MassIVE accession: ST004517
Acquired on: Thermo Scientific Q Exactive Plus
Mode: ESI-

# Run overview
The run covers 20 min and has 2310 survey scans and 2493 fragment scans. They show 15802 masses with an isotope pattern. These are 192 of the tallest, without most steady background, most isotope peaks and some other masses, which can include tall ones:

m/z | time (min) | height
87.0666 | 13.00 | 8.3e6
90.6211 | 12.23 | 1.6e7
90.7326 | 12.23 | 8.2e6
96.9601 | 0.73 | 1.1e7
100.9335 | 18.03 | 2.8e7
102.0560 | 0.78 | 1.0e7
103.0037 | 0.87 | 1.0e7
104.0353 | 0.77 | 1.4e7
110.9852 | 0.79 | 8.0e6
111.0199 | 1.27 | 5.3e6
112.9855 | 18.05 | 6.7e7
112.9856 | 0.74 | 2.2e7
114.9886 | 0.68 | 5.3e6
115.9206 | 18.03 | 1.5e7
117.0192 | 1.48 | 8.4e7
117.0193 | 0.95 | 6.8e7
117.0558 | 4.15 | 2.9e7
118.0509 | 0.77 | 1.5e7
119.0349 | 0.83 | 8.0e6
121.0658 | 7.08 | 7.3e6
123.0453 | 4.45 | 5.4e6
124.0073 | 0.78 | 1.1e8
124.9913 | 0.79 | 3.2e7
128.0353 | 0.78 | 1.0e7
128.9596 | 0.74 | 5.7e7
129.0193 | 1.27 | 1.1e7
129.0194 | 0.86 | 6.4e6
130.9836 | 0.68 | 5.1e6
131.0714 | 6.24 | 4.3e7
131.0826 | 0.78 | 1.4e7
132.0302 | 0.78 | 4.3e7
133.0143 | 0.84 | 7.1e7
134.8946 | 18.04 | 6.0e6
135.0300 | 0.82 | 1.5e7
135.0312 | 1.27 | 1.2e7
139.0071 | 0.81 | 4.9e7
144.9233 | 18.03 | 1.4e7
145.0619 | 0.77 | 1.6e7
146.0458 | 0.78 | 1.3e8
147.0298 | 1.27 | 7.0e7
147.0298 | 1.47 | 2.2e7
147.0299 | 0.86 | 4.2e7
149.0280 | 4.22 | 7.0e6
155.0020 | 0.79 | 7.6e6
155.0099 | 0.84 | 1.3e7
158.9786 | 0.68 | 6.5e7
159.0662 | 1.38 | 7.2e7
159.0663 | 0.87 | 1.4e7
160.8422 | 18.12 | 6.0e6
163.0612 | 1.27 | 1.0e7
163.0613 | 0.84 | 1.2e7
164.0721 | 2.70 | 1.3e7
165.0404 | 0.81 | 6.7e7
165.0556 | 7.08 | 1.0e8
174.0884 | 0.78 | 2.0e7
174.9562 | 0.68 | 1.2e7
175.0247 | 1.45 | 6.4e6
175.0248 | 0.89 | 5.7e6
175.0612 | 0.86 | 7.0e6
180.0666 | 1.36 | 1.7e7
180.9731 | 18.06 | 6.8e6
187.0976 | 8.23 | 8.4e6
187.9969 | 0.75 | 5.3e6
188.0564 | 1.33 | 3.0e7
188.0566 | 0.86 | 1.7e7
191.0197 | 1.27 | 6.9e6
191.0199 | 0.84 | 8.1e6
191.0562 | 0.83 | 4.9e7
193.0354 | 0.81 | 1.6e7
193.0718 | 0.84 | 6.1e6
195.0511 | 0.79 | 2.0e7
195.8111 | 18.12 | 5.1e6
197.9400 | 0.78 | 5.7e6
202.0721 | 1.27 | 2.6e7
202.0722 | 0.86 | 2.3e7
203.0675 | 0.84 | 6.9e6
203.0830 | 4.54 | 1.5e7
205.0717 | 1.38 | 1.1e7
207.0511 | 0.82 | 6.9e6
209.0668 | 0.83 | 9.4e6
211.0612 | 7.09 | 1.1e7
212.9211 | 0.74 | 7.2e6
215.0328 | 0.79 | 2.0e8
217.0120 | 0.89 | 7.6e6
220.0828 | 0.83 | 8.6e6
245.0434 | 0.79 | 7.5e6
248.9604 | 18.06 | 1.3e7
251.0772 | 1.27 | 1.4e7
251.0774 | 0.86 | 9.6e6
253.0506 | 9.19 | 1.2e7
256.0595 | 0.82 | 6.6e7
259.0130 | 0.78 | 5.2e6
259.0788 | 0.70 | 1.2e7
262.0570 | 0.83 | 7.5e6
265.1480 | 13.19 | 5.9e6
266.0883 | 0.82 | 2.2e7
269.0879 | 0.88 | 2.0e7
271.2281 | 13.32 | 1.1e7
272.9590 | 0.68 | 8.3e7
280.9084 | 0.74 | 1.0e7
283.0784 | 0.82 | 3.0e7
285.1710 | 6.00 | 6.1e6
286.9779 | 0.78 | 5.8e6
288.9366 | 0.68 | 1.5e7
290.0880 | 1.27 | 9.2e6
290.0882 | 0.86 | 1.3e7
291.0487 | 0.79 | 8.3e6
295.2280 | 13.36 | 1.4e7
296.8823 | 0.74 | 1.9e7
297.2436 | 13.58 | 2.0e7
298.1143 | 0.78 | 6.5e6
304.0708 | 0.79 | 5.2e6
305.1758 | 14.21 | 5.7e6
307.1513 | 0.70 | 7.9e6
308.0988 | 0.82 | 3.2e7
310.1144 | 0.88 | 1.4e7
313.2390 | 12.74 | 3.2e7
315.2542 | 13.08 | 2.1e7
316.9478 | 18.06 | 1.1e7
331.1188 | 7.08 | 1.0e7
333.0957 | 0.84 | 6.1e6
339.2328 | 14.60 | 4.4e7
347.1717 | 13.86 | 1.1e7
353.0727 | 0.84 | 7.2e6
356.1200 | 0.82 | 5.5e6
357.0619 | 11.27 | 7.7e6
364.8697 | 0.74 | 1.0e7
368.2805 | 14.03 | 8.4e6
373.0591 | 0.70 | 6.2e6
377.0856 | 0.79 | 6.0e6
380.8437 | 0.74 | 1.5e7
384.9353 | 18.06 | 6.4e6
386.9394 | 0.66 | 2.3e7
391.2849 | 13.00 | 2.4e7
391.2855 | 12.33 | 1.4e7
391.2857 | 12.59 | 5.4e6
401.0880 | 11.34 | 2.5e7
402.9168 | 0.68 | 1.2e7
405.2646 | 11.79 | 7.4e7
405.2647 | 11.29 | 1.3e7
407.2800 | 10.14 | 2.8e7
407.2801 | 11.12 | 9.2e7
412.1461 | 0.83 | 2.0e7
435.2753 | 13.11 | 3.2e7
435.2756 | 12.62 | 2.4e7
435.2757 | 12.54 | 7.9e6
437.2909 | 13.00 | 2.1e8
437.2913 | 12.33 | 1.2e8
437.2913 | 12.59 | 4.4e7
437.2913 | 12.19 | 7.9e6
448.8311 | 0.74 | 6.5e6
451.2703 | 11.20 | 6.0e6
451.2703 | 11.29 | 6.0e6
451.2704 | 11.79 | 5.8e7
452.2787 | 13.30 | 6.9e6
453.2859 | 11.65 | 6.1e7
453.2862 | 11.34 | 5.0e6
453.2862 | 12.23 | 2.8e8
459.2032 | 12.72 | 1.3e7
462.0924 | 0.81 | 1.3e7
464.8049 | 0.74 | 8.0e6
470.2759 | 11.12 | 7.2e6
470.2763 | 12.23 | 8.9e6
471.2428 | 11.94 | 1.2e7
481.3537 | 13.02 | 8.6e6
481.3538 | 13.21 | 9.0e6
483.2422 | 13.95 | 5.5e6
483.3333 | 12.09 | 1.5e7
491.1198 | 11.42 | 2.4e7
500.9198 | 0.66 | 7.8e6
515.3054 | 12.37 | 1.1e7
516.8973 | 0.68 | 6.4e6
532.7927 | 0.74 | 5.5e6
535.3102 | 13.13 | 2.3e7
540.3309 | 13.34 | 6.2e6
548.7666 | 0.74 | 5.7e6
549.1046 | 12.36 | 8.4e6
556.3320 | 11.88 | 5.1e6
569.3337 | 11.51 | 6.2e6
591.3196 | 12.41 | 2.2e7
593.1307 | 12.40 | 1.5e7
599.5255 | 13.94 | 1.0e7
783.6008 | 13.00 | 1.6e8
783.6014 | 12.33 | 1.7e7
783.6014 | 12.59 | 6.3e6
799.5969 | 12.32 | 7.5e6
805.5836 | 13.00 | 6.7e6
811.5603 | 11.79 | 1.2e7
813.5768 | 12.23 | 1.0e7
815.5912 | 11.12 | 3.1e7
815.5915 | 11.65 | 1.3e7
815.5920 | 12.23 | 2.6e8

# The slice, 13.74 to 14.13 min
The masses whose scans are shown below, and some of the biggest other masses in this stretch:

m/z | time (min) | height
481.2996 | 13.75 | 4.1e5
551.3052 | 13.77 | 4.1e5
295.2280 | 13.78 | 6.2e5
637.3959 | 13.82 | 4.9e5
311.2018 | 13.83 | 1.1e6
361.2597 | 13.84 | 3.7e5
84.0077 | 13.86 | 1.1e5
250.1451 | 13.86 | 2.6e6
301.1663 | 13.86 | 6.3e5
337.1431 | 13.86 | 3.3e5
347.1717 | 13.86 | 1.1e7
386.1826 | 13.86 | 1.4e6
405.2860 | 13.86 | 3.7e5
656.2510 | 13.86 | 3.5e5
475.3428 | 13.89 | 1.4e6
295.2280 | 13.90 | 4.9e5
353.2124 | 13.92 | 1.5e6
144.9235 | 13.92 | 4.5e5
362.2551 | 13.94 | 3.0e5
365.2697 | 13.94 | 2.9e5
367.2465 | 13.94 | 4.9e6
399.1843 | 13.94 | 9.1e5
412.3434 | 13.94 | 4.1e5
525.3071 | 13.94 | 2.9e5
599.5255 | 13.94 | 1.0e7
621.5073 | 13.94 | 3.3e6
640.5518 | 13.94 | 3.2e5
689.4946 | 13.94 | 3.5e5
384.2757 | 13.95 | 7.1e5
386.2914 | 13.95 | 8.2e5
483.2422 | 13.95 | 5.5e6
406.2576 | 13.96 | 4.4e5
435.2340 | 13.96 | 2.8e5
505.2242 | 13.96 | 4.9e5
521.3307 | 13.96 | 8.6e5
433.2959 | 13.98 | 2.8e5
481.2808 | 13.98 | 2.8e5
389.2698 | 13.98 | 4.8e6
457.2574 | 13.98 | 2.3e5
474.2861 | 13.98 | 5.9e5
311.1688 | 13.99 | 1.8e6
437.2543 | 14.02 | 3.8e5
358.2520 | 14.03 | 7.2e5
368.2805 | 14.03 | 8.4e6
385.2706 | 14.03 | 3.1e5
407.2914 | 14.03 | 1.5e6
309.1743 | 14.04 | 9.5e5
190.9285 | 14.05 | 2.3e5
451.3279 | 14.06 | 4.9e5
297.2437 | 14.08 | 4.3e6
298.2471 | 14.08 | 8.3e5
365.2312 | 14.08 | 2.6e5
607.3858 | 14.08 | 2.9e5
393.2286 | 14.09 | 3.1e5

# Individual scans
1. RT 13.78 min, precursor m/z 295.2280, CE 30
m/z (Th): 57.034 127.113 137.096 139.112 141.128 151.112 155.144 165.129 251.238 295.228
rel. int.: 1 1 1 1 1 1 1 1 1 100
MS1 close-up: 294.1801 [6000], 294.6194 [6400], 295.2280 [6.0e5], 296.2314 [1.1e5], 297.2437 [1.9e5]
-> A weak lead: FA 18:2;O, C18H32O3, [M-H]-.
Peak assignments:
57.034 C3H5O-
127.113 C8H15O-
137.096 C9H13O-
139.112 C9H15O-
141.128 C9H17O-
151.112 C10H15O-
155.144 C10H19O-
165.129 C11H17O-
251.238 C17H31O-
295.228 C18H31O3- precursor

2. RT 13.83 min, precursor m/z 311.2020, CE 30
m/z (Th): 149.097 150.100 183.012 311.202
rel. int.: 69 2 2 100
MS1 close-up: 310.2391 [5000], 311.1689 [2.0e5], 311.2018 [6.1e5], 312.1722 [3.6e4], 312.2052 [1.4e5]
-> C21H27O2-; most likely C21H28O2 as [M-H]-. No structure assigned.
Ranked candidates for C21H28O2 [M-H]-:
4-tert-butyl-2-[(5-tert-butyl-2-hydroxyphenyl)methyl]phenol, CC(C)(C)c1ccc(O)c(Cc2cc(C(C)(C)C)ccc2O)c1, p=0.13
Cc1ccc(C(C)C)c(O)c1Cc1c(C)ccc(C(C)C)c1O, p=0.09
2-tert-butyl-6-[(3-tert-butyl-2-hydroxyphenyl)methyl]phenol, CC(C)(C)c1cccc(Cc2cccc(C(C)(C)C)c2O)c1O, p=0.05
4-butan-2-yl-2-[(5-butan-2-yl-2-hydroxyphenyl)methyl]phenol, CCC(C)c1ccc(O)c(Cc2cc(C(C)CC)ccc2O)c1, p=0.04
Cc1cc(Cc2cc(C)c(C(C)C)cc2O)c(O)cc1C(C)C, p=0.03
not listed, p=0.66
Peak assignments:
149.097 C10H13O-
311.202 C21H27O2- precursor

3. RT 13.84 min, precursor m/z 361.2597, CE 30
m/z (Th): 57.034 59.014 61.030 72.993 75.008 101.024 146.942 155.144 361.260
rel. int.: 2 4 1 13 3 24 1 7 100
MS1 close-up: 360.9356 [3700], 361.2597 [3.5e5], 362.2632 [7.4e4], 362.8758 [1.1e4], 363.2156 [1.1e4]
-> C19H37O6-; most likely C19H38O6 as [M-H]-. No structure assigned. Likely class: Carboxylic acids and derivatives.
Ranked candidates for C19H38O6 [M-H]-:
2-[2-[2-(2-undecoxyethoxy)ethoxy]ethoxy]acetic acid, CCCCCCCCCCCOCCOCCOCCOCC(=O)O, p=0.15
CCCCCCCCCCOCCCOCCOCCOCC(=O)O (in silico), p=0.14
not listed, p=0.71
Peak assignments:
57.034 C3H5O-
59.014 C2H3O2-
61.030 C2H5O2-
72.993 C2HO3-
75.008 C2H3O3-
101.024 C4H5O3-
155.144 C10H19O-
361.260 C19H37O6- precursor

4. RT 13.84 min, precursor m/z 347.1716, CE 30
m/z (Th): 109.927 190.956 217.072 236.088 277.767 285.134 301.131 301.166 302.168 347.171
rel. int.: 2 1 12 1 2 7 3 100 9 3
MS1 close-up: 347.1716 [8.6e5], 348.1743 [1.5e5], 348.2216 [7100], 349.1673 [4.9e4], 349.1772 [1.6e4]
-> Level 4: C16H27O8-.
Peak assignments:
217.072 C9H13O6-
285.134 C14H21O6-
301.166 C15H25O6-
347.171 C16H27O8- precursor

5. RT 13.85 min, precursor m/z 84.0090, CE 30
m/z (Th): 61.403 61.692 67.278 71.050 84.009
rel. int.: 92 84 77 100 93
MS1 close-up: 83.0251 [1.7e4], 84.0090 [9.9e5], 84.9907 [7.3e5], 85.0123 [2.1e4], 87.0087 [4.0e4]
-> Ion formula probably C3H2NO2-. May be an in-source fragment. Much of the strong signal is not assigned to this ion.

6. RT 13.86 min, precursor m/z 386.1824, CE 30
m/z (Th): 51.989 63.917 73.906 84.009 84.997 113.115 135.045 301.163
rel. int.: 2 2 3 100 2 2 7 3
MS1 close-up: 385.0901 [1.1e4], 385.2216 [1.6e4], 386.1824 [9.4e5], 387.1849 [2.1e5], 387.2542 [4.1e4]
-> Ion formula probably C18H28NO8-. This scan alone may not settle the call.
Peak assignments:
84.009 C3H2NO2-
135.045 C8H7O2-

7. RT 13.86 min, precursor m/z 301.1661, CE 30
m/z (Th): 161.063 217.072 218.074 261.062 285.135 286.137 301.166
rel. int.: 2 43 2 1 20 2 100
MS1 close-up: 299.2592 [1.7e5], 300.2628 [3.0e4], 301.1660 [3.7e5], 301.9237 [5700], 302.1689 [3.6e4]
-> Appears at about the same time as scan 4, and together they fit one molecule, C15H26O6, as [M+HCOO]- there and [M-H]- here. Going by this scan only: Formula candidates: C15H25O6-, score 0.90. Top candidate: [M-H]- of C15H26O6. Under C15H25O6-: fragment formulas: 285.135 C14H21O6-, 217.072 C9H13O6-.

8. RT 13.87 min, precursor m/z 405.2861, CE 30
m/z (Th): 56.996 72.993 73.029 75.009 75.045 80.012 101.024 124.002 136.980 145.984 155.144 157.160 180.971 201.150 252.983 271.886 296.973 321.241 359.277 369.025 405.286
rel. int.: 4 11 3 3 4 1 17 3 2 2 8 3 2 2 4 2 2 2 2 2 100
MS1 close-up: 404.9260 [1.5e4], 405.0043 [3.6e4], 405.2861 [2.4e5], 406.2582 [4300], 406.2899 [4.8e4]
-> C21H41O7-; most likely C21H42O7 as [M-H]-. No structure assigned. Likely class: Carboxylic acids and derivatives.
Ranked candidates for C21H42O7 [M-H]-:
CCCCCCCCCCCOCCOCCOCCOCCOCC(=O)O, p=0.25
CCCCCCCCCCOCCCOCCOCCOCCOCC(=O)O (in silico), p=0.13
not listed, p=0.62
Peak assignments:
72.993 C2HO3-
73.029 C3H5O2-
75.009 C2H3O3-
75.045 C3H7O2-
101.024 C4H5O3-
155.144 C10H19O-
157.160 C10H21O-
201.150 C11H21O3-
405.286 C21H41O7- precursor

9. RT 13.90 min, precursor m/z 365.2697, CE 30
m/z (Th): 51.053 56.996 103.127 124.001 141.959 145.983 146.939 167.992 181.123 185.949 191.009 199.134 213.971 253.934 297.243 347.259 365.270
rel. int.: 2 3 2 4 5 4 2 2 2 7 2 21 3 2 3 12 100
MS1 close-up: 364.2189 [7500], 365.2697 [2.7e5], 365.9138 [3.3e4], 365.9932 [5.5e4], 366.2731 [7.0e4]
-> C22H37O4-; most likely C22H38O4 as [M-H]-. No structure assigned.
Ranked candidates for C22H38O4 [M-H]-:
CCCCCc1oc(C(O)CCCCCCCCCC(=O)O)c(C)c1C (in silico), p=0.11
CCCCCCC(O)C=CC1CCC(=O)C1CCCCCCCC(=O)O, p=0.06
CCCCCC=CCC1(C)C(O)CC(=O)C1(C)CCCCCCC(=O)O, p=0.03
not listed, p=0.80
Peak assignments:
181.123 C11H17O2-
199.134 C11H19O3-
297.243 C18H33O3-
347.259 C22H35O3-
365.270 C22H37O4- precursor

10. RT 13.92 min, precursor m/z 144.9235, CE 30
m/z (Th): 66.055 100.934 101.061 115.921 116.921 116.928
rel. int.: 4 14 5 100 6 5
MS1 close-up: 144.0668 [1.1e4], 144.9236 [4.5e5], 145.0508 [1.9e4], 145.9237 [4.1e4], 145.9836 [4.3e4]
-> Likely inorganic or metal-containing ion.

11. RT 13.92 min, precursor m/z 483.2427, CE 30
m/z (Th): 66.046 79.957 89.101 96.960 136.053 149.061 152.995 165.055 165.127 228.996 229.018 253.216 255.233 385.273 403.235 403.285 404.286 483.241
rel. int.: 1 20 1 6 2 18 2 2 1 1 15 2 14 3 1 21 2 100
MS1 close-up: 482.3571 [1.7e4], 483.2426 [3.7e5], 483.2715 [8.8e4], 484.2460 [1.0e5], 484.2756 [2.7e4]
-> C25H39O7S-; most likely C25H40O7S as [M-H]-. No structure assigned.
Ranked candidates for C25H40O7S [M-H]-:
Cc1c(OS(=O)(=O)O)cc2c(c1C)OC(C)(CCCC(C)CCCC(C)CCC(=O)O)CC2 (in silico), p=0.13
not listed, p=0.87
Peak assignments:
96.960 HO4S-
136.053 C8H8O2-•
149.061 C9H9O2-
165.055 C9H9O3-
229.018 C9H9O5S-
255.233 C16H31O2-
385.273 C25H37O3-
403.285 C25H39O4-
483.241 C25H39O7S- precursor

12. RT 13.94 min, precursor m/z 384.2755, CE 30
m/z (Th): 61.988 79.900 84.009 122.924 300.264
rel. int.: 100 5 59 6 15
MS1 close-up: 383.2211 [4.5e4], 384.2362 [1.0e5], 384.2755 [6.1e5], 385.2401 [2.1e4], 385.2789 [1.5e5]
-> Ion formula probably C21H38NO5-. This scan alone may not settle the call.
Peak assignments:
84.009 C3H2NO2-

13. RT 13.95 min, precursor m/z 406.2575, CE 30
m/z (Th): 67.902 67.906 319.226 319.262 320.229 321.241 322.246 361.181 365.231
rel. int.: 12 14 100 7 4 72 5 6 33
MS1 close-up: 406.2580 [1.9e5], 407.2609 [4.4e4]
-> Ion formula probably C21H37NNaO5-. This ion alone may not settle the call.
Peak assignments:
319.226 C18H32NaO3-
319.262 C19H36NaO2-
321.241 C18H34NaO3-
365.231 C19H34NaO5-

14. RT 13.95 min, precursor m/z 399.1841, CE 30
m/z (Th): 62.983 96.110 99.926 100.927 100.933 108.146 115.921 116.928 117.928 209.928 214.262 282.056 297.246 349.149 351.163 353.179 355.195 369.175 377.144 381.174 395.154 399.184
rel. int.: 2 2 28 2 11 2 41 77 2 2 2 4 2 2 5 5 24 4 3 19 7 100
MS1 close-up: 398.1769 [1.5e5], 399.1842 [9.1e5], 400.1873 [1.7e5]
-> Mass differences fit H2O to 381.174, CO2 to 355.195.

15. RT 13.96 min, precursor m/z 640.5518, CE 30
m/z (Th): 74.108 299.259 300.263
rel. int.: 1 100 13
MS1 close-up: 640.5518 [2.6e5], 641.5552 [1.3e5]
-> A weak lead: Cer 36:1;O3, C36H71NO4, [M+CH3COO]-.
Peak assignments:
299.259 C18H35O3-

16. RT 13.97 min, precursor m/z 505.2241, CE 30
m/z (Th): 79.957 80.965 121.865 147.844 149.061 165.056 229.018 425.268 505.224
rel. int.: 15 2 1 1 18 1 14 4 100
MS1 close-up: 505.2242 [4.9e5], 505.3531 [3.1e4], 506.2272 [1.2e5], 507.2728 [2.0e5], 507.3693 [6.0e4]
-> Appears at about the same time as scan 11, and together they fit one molecule, C25H40O7S, as [M-H]- there and [M+Na-2H]- here. So this ion is probably C25H38NaO7S-.
Peak assignments:
80.965 HO3S-
149.061 C9H9O2-
165.056 C9H9O3-
229.018 C9H9O5S-
425.268 C25H38NaO4-
505.224 C25H38NaO7S- precursor

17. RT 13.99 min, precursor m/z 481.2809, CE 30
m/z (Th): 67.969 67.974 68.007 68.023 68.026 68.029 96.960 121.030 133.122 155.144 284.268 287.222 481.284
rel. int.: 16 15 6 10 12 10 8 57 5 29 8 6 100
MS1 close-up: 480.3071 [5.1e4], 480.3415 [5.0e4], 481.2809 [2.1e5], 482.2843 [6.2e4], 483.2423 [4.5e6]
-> Unassigned.

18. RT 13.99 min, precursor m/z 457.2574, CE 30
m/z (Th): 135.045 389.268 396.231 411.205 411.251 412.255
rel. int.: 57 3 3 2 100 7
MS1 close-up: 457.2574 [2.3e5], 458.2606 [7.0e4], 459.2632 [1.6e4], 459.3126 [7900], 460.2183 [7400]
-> Ion formula probably C25H38NaO6-. This ion alone may not settle the call.
Peak assignments:
135.045 C8H7O2-
411.251 C24H36NaO4-

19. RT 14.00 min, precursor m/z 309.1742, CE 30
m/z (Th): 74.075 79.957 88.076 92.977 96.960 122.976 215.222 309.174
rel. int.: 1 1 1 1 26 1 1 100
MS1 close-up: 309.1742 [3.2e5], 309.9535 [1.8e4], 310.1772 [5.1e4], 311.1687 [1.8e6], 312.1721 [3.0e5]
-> Likely C12-ae1s (tentative), CCCCCCCCCCCCOCCOS(=O)(=O)O or a close isomer (C14H30O5S, [M-H]-). Likely class: Organic sulfuric acids and derivatives.
Peak assignments:
96.960 HO4S-
122.976 C2H3O4S-
309.174 C14H29O5S- precursor

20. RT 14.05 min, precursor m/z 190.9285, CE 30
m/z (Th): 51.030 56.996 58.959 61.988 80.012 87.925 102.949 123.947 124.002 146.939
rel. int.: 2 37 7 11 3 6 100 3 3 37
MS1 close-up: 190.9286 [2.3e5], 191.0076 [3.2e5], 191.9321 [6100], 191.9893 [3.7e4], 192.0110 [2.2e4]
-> Likely inorganic or metal-containing ion. The spectrum may be mixed.

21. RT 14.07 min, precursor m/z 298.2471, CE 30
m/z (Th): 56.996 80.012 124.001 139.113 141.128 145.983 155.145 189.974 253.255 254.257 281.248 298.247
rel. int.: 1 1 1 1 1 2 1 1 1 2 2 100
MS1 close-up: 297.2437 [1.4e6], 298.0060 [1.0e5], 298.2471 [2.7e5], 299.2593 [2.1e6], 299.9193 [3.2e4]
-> Composition C18H33O3-; not identified further. What was isolated is the M+1 isotope of that ion.

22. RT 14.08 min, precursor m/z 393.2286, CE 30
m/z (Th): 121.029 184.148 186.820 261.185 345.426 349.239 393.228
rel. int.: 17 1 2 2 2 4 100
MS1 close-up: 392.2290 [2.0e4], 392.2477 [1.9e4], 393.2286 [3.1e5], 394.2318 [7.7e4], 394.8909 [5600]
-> C22H33O6-; most likely C22H34O6 as [M-H]-. No structure assigned.
Peak assignments:
121.029 C7H5O2-
261.185 C17H25O2-
349.239 C21H33O4-
393.228 C22H33O6- precursor

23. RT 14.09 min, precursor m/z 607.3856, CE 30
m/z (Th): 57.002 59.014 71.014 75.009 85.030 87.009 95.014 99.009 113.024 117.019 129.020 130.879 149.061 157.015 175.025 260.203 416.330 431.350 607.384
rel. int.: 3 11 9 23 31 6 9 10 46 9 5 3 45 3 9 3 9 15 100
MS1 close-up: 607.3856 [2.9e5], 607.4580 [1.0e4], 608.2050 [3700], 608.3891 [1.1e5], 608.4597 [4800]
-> Composition C34H55O9-; not identified further.
Peak assignments:
59.014 C2H3O2-
71.014 C3H3O2-
75.009 C2H3O3-
85.030 C4H5O2-
87.009 C3H3O3-
95.014 C5H3O2-
99.009 C4H3O3-
113.024 C5H5O3-
117.019 C4H5O4-
129.020 C5H5O4-
149.061 C9H9O2-
157.015 C6H5O5-
175.025 C6H7O6-
416.330 C27H44O3-•
607.384 C34H55O9- precursor

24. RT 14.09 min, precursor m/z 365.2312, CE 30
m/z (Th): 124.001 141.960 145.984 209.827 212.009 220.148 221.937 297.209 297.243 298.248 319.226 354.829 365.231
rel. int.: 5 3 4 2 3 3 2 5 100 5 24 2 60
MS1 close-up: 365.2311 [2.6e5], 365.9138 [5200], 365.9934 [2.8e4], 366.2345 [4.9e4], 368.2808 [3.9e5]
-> Composition C19H34NaO5-; not identified further. This ion alone may not settle the call.
Peak assignments:
297.243 C18H33O3-
319.226 C18H32NaO3-
365.231 C19H34NaO5- precursor

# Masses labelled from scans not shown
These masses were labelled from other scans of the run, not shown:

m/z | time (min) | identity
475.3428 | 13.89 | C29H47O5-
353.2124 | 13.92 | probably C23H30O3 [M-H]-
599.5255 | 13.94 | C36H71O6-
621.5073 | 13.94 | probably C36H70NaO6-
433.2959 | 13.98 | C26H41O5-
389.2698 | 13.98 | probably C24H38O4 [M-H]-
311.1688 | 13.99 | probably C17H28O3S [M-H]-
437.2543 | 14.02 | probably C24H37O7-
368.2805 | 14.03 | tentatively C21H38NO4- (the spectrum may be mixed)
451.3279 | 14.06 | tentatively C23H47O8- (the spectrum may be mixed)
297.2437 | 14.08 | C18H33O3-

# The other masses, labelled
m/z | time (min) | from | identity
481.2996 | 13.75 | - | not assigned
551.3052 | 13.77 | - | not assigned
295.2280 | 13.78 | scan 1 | tentatively FA 18:2;O, C18H32O3 [M-H]-
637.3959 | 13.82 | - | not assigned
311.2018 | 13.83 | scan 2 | probably C21H28O2 [M-H]-
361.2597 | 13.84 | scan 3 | probably C19H38O6 [M-H]-
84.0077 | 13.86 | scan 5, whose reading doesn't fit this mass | not assigned
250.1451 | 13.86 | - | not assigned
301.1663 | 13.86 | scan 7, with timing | probably [M-H]- of the molecule that gives 347.1717 (C15H26O6)
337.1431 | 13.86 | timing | probably [M+Cl]- of the molecule that gives 347.1717 (C15H26O6)
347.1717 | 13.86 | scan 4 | C16H27O8-, which with 301.1663 and 337.1431 fits [M+HCOO]- of C15H26O6
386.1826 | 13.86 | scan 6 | tentatively C18H28NO8-
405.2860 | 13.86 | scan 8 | probably C21H42O7 [M-H]-
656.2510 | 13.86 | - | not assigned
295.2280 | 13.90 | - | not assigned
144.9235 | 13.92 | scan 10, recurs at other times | probably an inorganic or metal-containing ion (perhaps background, or a peak's tail)
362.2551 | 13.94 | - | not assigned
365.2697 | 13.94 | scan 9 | probably C22H38O4 [M-H]-
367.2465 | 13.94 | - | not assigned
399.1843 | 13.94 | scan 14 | not assigned
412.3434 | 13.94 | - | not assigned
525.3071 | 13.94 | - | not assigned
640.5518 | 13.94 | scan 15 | tentatively Cer 36:1;O3, C36H71NO4 [M+CH3COO]-
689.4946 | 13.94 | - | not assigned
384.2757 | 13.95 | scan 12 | tentatively C21H38NO5-
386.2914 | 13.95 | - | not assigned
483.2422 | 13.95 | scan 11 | probably C25H40O7S [M-H]-
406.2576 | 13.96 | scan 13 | tentatively C21H37NNaO5-
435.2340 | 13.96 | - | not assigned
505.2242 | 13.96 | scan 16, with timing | probably [M+Na-2H]- of the molecule that gives 483.2422 (C25H40O7S)
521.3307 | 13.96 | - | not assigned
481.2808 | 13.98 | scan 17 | not assigned
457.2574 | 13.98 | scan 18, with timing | probably [M-H+HCOONa]- of the molecule that gives 389.2698 (C24H38O4)
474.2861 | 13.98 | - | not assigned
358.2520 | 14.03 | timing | probably [M+Cl]- of the molecule that gives 368.2805 (tentatively C20H37NO2)
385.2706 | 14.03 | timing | probably [M+NO3]- of the molecule that gives 368.2805 (tentatively C20H37NO2)
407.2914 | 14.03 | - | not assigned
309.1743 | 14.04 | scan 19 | likely C12-ae1s (tentative) or an isomer, C14H30O5S [M-H]-, usually a lab contaminant
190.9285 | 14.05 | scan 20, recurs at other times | probably an inorganic or metal-containing ion (perhaps background, or a peak's tail)
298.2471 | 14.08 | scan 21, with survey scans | probably an isotope peak of 297.2437
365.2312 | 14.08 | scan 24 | probably C19H34NaO5-
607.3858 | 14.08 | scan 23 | C34H55O9-
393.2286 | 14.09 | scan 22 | probably C22H34O6 [M-H]-

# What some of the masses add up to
- At 13.86 min, 3 masses probably come from one molecule, C15H26O6: 347.1717 [M+HCOO]-, 301.1663 [M-H]- and 337.1431 [M+Cl]-.
- At 13.95 min, 2 masses probably come from one molecule, C25H40O7S: 483.2422 [M-H]- and 505.2242 [M+Na-2H]-.
- At 13.98 min, 2 masses probably come from one molecule, C24H38O4: 389.2698 [M-H]- and 457.2574 [M-H+HCOONa]-.
- At 14.03 min, 3 masses probably come from one molecule, C20H37NO2: 368.2805 [M+HCOO]-, 358.2520 [M+Cl]- and 385.2706 [M+NO3]-.